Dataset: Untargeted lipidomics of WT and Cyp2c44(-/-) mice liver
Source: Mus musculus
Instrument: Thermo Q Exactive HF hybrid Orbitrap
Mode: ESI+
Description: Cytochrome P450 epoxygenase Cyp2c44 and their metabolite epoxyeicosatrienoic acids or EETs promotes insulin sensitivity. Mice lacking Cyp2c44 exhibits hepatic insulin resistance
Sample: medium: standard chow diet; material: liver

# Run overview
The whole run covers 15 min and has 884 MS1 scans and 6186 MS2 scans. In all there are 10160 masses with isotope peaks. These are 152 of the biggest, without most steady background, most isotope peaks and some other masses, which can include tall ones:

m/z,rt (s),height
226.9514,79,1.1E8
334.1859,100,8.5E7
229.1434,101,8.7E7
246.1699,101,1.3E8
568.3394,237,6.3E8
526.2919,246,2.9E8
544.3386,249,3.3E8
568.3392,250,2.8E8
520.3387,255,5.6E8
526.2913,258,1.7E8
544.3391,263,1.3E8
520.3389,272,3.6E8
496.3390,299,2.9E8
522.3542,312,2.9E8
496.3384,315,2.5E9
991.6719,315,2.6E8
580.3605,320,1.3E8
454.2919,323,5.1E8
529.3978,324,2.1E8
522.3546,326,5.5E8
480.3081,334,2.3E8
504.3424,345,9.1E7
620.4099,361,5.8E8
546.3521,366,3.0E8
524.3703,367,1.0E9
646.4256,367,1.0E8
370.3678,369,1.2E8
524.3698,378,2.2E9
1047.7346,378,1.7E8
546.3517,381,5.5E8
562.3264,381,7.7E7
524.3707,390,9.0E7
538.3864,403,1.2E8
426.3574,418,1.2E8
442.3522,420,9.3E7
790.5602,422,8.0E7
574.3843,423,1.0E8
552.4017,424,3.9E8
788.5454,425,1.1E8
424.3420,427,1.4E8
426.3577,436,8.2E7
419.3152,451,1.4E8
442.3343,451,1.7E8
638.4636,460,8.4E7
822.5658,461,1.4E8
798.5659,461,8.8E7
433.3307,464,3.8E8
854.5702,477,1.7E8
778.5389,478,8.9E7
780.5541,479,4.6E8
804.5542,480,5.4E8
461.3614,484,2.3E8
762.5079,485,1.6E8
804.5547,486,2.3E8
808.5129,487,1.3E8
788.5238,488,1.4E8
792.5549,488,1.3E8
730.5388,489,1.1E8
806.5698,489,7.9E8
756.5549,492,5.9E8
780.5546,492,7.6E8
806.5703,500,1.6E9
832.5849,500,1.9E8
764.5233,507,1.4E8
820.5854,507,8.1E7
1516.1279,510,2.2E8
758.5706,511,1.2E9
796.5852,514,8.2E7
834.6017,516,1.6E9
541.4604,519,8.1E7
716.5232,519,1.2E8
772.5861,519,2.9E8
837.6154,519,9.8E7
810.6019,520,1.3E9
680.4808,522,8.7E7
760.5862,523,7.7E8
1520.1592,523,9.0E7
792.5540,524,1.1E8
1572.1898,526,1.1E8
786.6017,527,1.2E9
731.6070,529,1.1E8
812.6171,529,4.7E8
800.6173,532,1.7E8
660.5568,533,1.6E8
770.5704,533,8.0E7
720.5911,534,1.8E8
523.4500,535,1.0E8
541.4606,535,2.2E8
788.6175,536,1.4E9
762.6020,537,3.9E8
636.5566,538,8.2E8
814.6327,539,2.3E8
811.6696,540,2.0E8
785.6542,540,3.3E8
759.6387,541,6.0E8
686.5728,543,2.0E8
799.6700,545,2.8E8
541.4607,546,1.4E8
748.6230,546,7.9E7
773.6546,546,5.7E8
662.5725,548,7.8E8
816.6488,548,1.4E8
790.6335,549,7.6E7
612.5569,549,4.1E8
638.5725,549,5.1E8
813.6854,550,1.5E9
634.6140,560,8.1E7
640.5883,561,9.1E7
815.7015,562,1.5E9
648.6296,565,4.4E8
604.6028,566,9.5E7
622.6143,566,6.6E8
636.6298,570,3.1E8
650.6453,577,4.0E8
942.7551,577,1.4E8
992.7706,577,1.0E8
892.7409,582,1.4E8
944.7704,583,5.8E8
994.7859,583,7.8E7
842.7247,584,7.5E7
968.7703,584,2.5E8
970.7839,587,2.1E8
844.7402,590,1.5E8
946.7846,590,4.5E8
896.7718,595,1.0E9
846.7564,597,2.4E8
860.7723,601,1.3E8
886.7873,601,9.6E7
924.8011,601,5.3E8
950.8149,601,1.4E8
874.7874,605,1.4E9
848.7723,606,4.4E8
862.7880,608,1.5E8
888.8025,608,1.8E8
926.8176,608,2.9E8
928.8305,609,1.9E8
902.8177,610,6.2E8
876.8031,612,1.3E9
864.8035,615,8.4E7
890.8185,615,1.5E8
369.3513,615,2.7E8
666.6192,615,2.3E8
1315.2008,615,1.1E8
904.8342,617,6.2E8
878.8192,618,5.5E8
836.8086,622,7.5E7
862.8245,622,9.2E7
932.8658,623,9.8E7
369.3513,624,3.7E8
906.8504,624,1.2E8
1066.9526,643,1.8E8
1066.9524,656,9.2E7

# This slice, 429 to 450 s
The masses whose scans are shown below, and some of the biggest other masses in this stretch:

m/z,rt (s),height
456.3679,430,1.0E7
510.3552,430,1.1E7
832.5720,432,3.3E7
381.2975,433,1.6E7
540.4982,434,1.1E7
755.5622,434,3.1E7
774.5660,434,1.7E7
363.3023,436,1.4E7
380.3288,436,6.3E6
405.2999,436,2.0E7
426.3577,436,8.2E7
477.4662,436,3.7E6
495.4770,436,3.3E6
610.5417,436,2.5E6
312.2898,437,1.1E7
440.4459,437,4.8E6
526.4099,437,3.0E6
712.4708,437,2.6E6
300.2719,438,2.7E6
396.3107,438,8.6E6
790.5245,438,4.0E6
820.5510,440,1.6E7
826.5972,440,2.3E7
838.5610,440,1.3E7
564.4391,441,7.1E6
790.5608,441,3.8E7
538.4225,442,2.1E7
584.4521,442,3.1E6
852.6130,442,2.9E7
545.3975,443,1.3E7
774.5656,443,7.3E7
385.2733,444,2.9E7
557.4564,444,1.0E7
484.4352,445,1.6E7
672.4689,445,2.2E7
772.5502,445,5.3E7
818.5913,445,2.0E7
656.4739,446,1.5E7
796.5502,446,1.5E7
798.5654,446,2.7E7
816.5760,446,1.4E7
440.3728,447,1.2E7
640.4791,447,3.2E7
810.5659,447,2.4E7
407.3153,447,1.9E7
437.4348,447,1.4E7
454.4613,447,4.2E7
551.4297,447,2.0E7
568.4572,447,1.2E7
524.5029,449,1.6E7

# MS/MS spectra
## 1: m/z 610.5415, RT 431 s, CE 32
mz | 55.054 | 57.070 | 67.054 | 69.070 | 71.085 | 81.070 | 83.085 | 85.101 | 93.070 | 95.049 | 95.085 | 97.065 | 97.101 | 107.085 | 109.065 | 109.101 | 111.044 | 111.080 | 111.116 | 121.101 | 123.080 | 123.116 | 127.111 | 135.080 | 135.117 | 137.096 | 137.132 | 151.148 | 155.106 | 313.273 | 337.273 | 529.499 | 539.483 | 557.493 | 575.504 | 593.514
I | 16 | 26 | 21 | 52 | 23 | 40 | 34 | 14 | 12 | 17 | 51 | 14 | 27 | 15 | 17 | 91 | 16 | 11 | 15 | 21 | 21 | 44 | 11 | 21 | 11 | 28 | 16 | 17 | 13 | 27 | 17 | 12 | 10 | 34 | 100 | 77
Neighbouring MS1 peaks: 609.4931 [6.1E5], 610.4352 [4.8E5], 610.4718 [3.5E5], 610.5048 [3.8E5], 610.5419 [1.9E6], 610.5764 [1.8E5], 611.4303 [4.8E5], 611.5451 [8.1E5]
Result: Assigned product ions: 575.504 C37H67O4+, 109.101 C8H13+. [M+NH4]+ of DG 16:0_18:2, C37H68O5 (rule-based lipid annotation).

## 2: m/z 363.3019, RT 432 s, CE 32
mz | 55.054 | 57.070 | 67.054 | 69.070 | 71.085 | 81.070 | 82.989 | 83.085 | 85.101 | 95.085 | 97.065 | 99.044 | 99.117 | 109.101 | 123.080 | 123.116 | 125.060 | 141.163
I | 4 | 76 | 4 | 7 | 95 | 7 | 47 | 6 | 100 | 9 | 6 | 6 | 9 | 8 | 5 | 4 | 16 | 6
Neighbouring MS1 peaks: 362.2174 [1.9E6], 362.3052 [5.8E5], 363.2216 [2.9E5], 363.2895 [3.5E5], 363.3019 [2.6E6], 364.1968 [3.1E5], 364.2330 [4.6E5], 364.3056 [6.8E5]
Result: Candidate ion formulas, none certain: C22H39N2O2+, score 0.11. Low-mass fragments fit 99.117 C7H15+, 95.085 C7H11+, 85.101 C6H13+, 71.085 C5H11+, 57.070 C4H9+.

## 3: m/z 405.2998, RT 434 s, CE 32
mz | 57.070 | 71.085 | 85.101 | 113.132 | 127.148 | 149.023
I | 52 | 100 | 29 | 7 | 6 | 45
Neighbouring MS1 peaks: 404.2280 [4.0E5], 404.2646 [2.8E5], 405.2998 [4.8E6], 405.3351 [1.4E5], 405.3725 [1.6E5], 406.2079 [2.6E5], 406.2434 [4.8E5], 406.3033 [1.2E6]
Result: Assigned product ions: 71.085 C5H11+, 57.070 C4H9+. Ion C25H41O4+, likely [M+H]+ of C25H40O4; structure open. Confidence 0.95. Likely class: Benzene and substituted derivatives.
Possible structures for C25H40O4 [M+H]+ (probability):
  1-O-heptyl 2-O-(8-methylnonyl) benzene-1,2-dicarboxylate, CCCCCCCOC(=O)c1ccccc1C(=O)OCCCCCCCC(C)C (20%)
  CC(C)CCCCCCCOC(=O)c1ccccc1C(=O)OCCCCC(C)C (in silico) (10%)
  CC(C)CCCCCCOC(=O)c1ccccc1C(=O)OCCCCCC(C)C (5%)
  CCCCCCCCCCOC(=O)c1ccccc1C(=O)OC(C(C)C)C(C)C (4%)
  none of these (61%)

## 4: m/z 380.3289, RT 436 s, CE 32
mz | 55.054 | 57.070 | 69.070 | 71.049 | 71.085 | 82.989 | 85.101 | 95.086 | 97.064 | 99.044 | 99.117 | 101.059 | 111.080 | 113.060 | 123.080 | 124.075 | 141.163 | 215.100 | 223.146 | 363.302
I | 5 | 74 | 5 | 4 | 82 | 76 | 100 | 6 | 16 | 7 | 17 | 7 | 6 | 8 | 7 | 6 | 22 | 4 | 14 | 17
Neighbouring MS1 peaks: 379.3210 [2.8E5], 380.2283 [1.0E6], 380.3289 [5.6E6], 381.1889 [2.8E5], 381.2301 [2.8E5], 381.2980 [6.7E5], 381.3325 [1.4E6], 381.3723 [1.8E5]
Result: Candidate ion formulas, none certain: C20H47NO3P+, score 0.16. Neutral losses: NH3 to 363.302. Low-mass fragments fit 141.163 C10H21+, 99.117 C7H15+, 85.101 C6H13+, 71.085 C5H11+, 57.070 C4H9+.

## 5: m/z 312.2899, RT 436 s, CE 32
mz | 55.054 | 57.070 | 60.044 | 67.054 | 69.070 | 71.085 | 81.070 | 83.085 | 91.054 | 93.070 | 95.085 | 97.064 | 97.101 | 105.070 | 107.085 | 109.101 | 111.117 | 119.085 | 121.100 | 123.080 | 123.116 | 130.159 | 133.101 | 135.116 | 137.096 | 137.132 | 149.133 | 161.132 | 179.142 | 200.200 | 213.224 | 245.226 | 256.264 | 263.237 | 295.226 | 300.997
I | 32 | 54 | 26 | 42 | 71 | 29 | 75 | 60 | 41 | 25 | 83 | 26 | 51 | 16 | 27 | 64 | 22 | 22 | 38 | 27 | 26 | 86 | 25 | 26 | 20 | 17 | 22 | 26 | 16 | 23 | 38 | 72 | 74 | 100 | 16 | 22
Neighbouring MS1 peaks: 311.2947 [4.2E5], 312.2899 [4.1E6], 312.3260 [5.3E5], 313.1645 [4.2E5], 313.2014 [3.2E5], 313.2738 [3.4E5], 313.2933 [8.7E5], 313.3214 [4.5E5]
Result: Fragments: 263.237 C18H31O+, 95.085 C7H11+. Ion formula C19H38NO2+; adduct and structure open. Confidence 1.00.

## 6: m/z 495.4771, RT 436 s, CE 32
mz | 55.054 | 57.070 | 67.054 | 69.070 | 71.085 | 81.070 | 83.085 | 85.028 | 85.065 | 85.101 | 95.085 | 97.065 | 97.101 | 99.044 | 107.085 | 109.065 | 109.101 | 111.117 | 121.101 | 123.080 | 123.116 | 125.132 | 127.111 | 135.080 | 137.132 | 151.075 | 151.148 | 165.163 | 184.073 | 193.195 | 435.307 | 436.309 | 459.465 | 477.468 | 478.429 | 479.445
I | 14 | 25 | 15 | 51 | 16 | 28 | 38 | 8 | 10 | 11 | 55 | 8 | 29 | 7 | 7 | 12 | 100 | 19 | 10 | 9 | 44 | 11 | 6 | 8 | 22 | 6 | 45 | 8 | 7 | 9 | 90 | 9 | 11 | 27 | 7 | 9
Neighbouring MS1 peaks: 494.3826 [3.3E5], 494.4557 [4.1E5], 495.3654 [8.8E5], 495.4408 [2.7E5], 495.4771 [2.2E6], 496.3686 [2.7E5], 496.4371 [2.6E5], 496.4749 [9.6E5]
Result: Tentative composition C32H63O3+. Another ion of the same compound would help confirm this. Confidence 0.88.

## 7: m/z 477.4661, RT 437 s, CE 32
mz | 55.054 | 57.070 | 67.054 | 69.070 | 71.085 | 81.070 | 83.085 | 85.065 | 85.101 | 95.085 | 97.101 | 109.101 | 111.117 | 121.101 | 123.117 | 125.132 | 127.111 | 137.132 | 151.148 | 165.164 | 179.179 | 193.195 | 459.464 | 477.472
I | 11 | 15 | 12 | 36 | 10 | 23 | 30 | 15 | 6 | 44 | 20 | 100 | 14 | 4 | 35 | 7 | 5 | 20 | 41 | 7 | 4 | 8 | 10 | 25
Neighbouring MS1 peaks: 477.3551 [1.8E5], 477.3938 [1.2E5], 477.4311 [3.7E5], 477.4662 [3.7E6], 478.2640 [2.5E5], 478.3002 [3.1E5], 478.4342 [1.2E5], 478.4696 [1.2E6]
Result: Assigned ions: 151.148 C11H19+, 109.101 C8H13+, 95.085 C7H11+, 69.070 C5H9+. Ion formula C32H61O2+; adduct and structure open. Confidence 0.92.

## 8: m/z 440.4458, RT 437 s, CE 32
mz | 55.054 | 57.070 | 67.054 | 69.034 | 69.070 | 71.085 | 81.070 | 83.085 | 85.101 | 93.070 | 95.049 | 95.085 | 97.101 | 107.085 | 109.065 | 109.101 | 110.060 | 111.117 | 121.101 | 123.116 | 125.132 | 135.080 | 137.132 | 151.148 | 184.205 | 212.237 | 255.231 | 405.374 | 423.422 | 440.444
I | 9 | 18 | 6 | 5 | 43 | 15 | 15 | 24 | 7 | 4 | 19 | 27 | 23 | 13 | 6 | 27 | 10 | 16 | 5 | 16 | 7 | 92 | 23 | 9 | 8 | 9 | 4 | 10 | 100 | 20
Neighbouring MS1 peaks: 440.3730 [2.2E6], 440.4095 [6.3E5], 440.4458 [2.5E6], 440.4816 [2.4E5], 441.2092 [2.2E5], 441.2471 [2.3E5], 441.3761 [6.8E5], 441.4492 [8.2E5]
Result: Assigned ions: 109.101 C8H13+, 95.085 C7H11+, 69.070 C5H9+. Ion formula C28H58NO2+; adduct and structure open. Confidence 0.91. The spectrum may be mixed.

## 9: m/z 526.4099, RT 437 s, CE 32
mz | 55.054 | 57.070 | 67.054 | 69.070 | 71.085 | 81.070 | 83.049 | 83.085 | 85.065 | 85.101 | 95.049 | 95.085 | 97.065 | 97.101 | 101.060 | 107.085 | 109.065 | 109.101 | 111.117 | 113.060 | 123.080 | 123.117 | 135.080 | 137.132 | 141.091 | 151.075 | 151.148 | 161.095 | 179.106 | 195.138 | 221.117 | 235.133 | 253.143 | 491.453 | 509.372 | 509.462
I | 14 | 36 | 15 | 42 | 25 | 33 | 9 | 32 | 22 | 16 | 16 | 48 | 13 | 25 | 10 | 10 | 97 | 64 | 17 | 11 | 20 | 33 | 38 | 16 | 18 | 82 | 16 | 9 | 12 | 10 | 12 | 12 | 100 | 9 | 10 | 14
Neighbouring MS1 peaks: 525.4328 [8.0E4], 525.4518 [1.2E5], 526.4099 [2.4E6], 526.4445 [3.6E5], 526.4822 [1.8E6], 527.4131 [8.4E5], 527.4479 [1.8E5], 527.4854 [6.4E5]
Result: Fragment formulas: 253.143 C14H21O4+, 151.075 C9H11O2+, 109.101 C8H13+, 109.065 C7H9O+, 95.085 C7H11+, 69.070 C5H9+. Ion C30H56NO6+, likely [M+NH4]+ of C30H52O6; structure open. Confidence 0.78.

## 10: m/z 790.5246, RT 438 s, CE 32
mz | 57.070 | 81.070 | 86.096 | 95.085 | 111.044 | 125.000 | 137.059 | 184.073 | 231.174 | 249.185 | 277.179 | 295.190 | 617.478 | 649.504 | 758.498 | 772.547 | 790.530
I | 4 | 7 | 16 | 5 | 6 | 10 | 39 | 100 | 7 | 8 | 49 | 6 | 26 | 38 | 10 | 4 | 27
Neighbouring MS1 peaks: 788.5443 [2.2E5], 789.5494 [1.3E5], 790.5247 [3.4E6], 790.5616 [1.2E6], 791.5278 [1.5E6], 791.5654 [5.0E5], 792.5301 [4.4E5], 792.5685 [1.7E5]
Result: Peaks explained: 649.504 C39H69O7+, 277.179 C17H25O3+, 184.073 C5H15NO4P+, 137.059 C8H9O2+. Tentative composition C41H77NO11P+. Confidence 0.74. Likely class: Glycerophospholipids.

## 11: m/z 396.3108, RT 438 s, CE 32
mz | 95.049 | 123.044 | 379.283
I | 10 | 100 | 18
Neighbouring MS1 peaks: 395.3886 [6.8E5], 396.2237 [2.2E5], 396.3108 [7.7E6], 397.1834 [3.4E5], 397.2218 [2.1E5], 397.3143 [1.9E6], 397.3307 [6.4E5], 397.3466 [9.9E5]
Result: Fragments: 379.283 C23H39O4+, 123.044 C7H7O2+, 95.049 C6H7O+. Ion C23H42NO4+, likely [M+NH4]+ of C23H38O4; structure open. Confidence 0.98.

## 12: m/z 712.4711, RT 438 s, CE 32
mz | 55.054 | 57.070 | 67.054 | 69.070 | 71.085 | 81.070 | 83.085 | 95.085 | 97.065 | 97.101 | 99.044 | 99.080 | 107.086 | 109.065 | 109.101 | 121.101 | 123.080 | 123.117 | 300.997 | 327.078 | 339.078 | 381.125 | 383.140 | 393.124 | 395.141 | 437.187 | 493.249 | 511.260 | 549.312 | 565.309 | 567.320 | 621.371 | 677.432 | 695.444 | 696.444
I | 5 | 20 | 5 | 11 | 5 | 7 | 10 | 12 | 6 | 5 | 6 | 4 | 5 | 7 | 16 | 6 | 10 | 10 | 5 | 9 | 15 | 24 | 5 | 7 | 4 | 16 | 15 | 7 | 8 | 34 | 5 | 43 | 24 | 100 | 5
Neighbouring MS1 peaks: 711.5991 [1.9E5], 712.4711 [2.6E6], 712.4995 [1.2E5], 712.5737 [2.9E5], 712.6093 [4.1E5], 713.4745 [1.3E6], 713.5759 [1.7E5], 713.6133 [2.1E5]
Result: Neutral losses: NH3 to 695.444, H2O + NH3 to 677.432. Low-mass fragments fit 109.101 C8H13+, 95.085 C7H11+, 83.085 C6H11+, 69.070 C5H9+, 57.070 C4H9+.

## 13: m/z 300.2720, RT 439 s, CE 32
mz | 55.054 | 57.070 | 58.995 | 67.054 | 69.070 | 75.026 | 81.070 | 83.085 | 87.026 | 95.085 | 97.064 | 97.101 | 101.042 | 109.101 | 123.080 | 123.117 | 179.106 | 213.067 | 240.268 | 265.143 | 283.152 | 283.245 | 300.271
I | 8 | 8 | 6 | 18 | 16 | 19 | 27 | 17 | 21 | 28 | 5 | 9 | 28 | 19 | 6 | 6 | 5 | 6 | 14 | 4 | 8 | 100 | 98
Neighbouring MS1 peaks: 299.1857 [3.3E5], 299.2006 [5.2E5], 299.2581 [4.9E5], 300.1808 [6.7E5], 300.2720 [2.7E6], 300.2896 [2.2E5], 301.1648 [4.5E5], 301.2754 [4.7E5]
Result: Fragment formulas: 283.245 C18H35S+, 101.042 C5H9S+, 95.085 C7H11+. Ion C18H38NS+, likely [M+H]+ of C18H37NS; structure open. Confidence 0.85.

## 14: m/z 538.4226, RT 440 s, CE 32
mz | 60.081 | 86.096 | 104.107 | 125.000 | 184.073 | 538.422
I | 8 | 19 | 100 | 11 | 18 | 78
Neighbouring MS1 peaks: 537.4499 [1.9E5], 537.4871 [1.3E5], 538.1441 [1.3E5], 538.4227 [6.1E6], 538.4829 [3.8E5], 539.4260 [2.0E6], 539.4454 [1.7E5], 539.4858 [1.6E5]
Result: Peaks explained: 184.073 C5H15NO4P+, 125.000 C2H6O4P+, 104.107 C5H14NO+, 86.096 C5H12N+, 60.081 C3H10N+. Ion C28H61NO6P+, likely [M+H]+ of C28H60NO6P; structure open. Confidence 0.88.

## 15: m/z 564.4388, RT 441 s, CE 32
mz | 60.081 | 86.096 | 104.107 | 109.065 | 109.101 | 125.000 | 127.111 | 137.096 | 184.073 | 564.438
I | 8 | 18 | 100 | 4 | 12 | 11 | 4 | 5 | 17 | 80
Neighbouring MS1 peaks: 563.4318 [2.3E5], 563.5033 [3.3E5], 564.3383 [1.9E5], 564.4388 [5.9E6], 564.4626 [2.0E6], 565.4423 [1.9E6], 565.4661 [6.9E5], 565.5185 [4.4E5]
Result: Assigned product ions: 184.073 C5H15NO4P+, 104.107 C5H14NO+, 86.096 C5H12N+. Likely the lipid LPC O-22:1 (C30H62NO6P, [M+H]+). Confidence 0.88.

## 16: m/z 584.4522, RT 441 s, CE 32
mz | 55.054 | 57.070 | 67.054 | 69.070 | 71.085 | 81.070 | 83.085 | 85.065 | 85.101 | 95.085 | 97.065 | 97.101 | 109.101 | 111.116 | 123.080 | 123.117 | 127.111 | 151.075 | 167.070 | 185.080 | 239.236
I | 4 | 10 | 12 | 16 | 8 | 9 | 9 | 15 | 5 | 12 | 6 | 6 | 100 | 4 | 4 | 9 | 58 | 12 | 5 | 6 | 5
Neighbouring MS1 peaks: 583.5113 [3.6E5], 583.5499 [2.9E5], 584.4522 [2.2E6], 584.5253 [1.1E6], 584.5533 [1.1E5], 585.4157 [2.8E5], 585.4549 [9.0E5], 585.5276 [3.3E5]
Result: Assigned ions: 127.111 C8H15O+, 109.101 C8H13+. Tentative composition C33H62NO7+. Confidence 0.53.

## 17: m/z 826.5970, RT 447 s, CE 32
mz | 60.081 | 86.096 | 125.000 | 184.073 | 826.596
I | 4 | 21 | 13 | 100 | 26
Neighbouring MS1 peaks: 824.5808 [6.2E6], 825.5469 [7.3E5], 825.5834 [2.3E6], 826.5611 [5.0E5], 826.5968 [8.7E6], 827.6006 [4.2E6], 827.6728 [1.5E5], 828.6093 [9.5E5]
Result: Fragment formulas: 184.073 C5H15NO4P+, 125.000 C2H6O4P+, 86.096 C5H12N+, 60.081 C3H10N+. Ion C46H85NO9P+, likely [M+H]+ of C46H84NO9P; structure open. Confidence 0.87. Likely class: Glycerophospholipids.

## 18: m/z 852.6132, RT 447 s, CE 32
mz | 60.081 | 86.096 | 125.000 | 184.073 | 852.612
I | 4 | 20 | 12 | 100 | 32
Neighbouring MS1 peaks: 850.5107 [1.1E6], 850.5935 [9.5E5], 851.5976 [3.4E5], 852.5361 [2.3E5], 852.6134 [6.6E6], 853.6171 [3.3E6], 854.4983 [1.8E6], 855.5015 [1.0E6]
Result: Likely the lipid PC 40:5;O (C48H86NO9P, [M+H]+). Confidence 0.74.

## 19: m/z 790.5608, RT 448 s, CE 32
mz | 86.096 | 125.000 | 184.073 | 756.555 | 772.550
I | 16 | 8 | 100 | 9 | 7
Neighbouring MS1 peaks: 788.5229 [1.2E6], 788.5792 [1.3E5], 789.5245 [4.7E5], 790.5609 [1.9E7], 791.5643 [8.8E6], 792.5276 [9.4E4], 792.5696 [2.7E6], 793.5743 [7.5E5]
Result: Peaks explained: 772.550 C42H79NO9P+, 184.073 C5H15NO4P+, 125.000 C2H6O4P+, 86.096 C5H12N+. Tentatively the lipid PC 34:2;O2 (C42H80NO10P, [M+H]+). Confidence 0.63.

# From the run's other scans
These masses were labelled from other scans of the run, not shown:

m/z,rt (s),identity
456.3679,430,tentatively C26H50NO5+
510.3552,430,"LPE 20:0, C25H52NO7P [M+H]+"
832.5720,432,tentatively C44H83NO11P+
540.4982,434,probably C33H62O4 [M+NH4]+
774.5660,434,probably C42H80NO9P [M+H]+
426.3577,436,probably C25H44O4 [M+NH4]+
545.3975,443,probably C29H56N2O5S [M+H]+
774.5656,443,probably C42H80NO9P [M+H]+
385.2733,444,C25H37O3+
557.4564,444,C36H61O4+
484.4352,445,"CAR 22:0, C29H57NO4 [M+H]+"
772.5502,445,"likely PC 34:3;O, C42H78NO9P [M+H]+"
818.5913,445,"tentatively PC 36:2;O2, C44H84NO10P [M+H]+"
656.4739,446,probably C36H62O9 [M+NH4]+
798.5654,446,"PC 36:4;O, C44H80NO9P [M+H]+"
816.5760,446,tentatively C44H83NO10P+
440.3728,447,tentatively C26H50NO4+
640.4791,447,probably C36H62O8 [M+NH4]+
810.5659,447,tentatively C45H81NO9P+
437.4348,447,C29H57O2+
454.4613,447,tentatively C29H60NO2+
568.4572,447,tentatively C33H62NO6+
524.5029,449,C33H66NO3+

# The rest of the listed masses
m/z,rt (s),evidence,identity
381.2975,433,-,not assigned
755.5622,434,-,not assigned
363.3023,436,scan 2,not assigned
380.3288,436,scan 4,not assigned
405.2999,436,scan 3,probably C25H40O4 [M+H]+
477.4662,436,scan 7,C32H61O2+
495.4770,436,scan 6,tentatively C32H63O3+
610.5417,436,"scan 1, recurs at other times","DG 16:0_18:2, C37H68O5 [M+NH4]+ (perhaps background, or a peak's tail)"
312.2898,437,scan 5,C19H38NO2+
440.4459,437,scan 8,C28H58NO2+ (the spectrum may be mixed)
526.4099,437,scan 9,probably C30H52O6 [M+NH4]+
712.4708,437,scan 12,not assigned
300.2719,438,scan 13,probably C18H37NS [M+H]+
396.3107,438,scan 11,probably C23H38O4 [M+NH4]+
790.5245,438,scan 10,tentatively C41H77NO11P+
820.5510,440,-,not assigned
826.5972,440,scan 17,probably C46H84NO9P [M+H]+
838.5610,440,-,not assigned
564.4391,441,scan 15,"likely LPC O-22:1, C30H62NO6P [M+H]+"
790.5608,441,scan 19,"tentatively PC 34:2;O2, C42H80NO10P [M+H]+"
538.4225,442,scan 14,probably C28H60NO6P [M+H]+
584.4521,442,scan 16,tentatively C33H62NO7+
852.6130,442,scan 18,"likely PC 40:5;O, C48H86NO9P [M+H]+"
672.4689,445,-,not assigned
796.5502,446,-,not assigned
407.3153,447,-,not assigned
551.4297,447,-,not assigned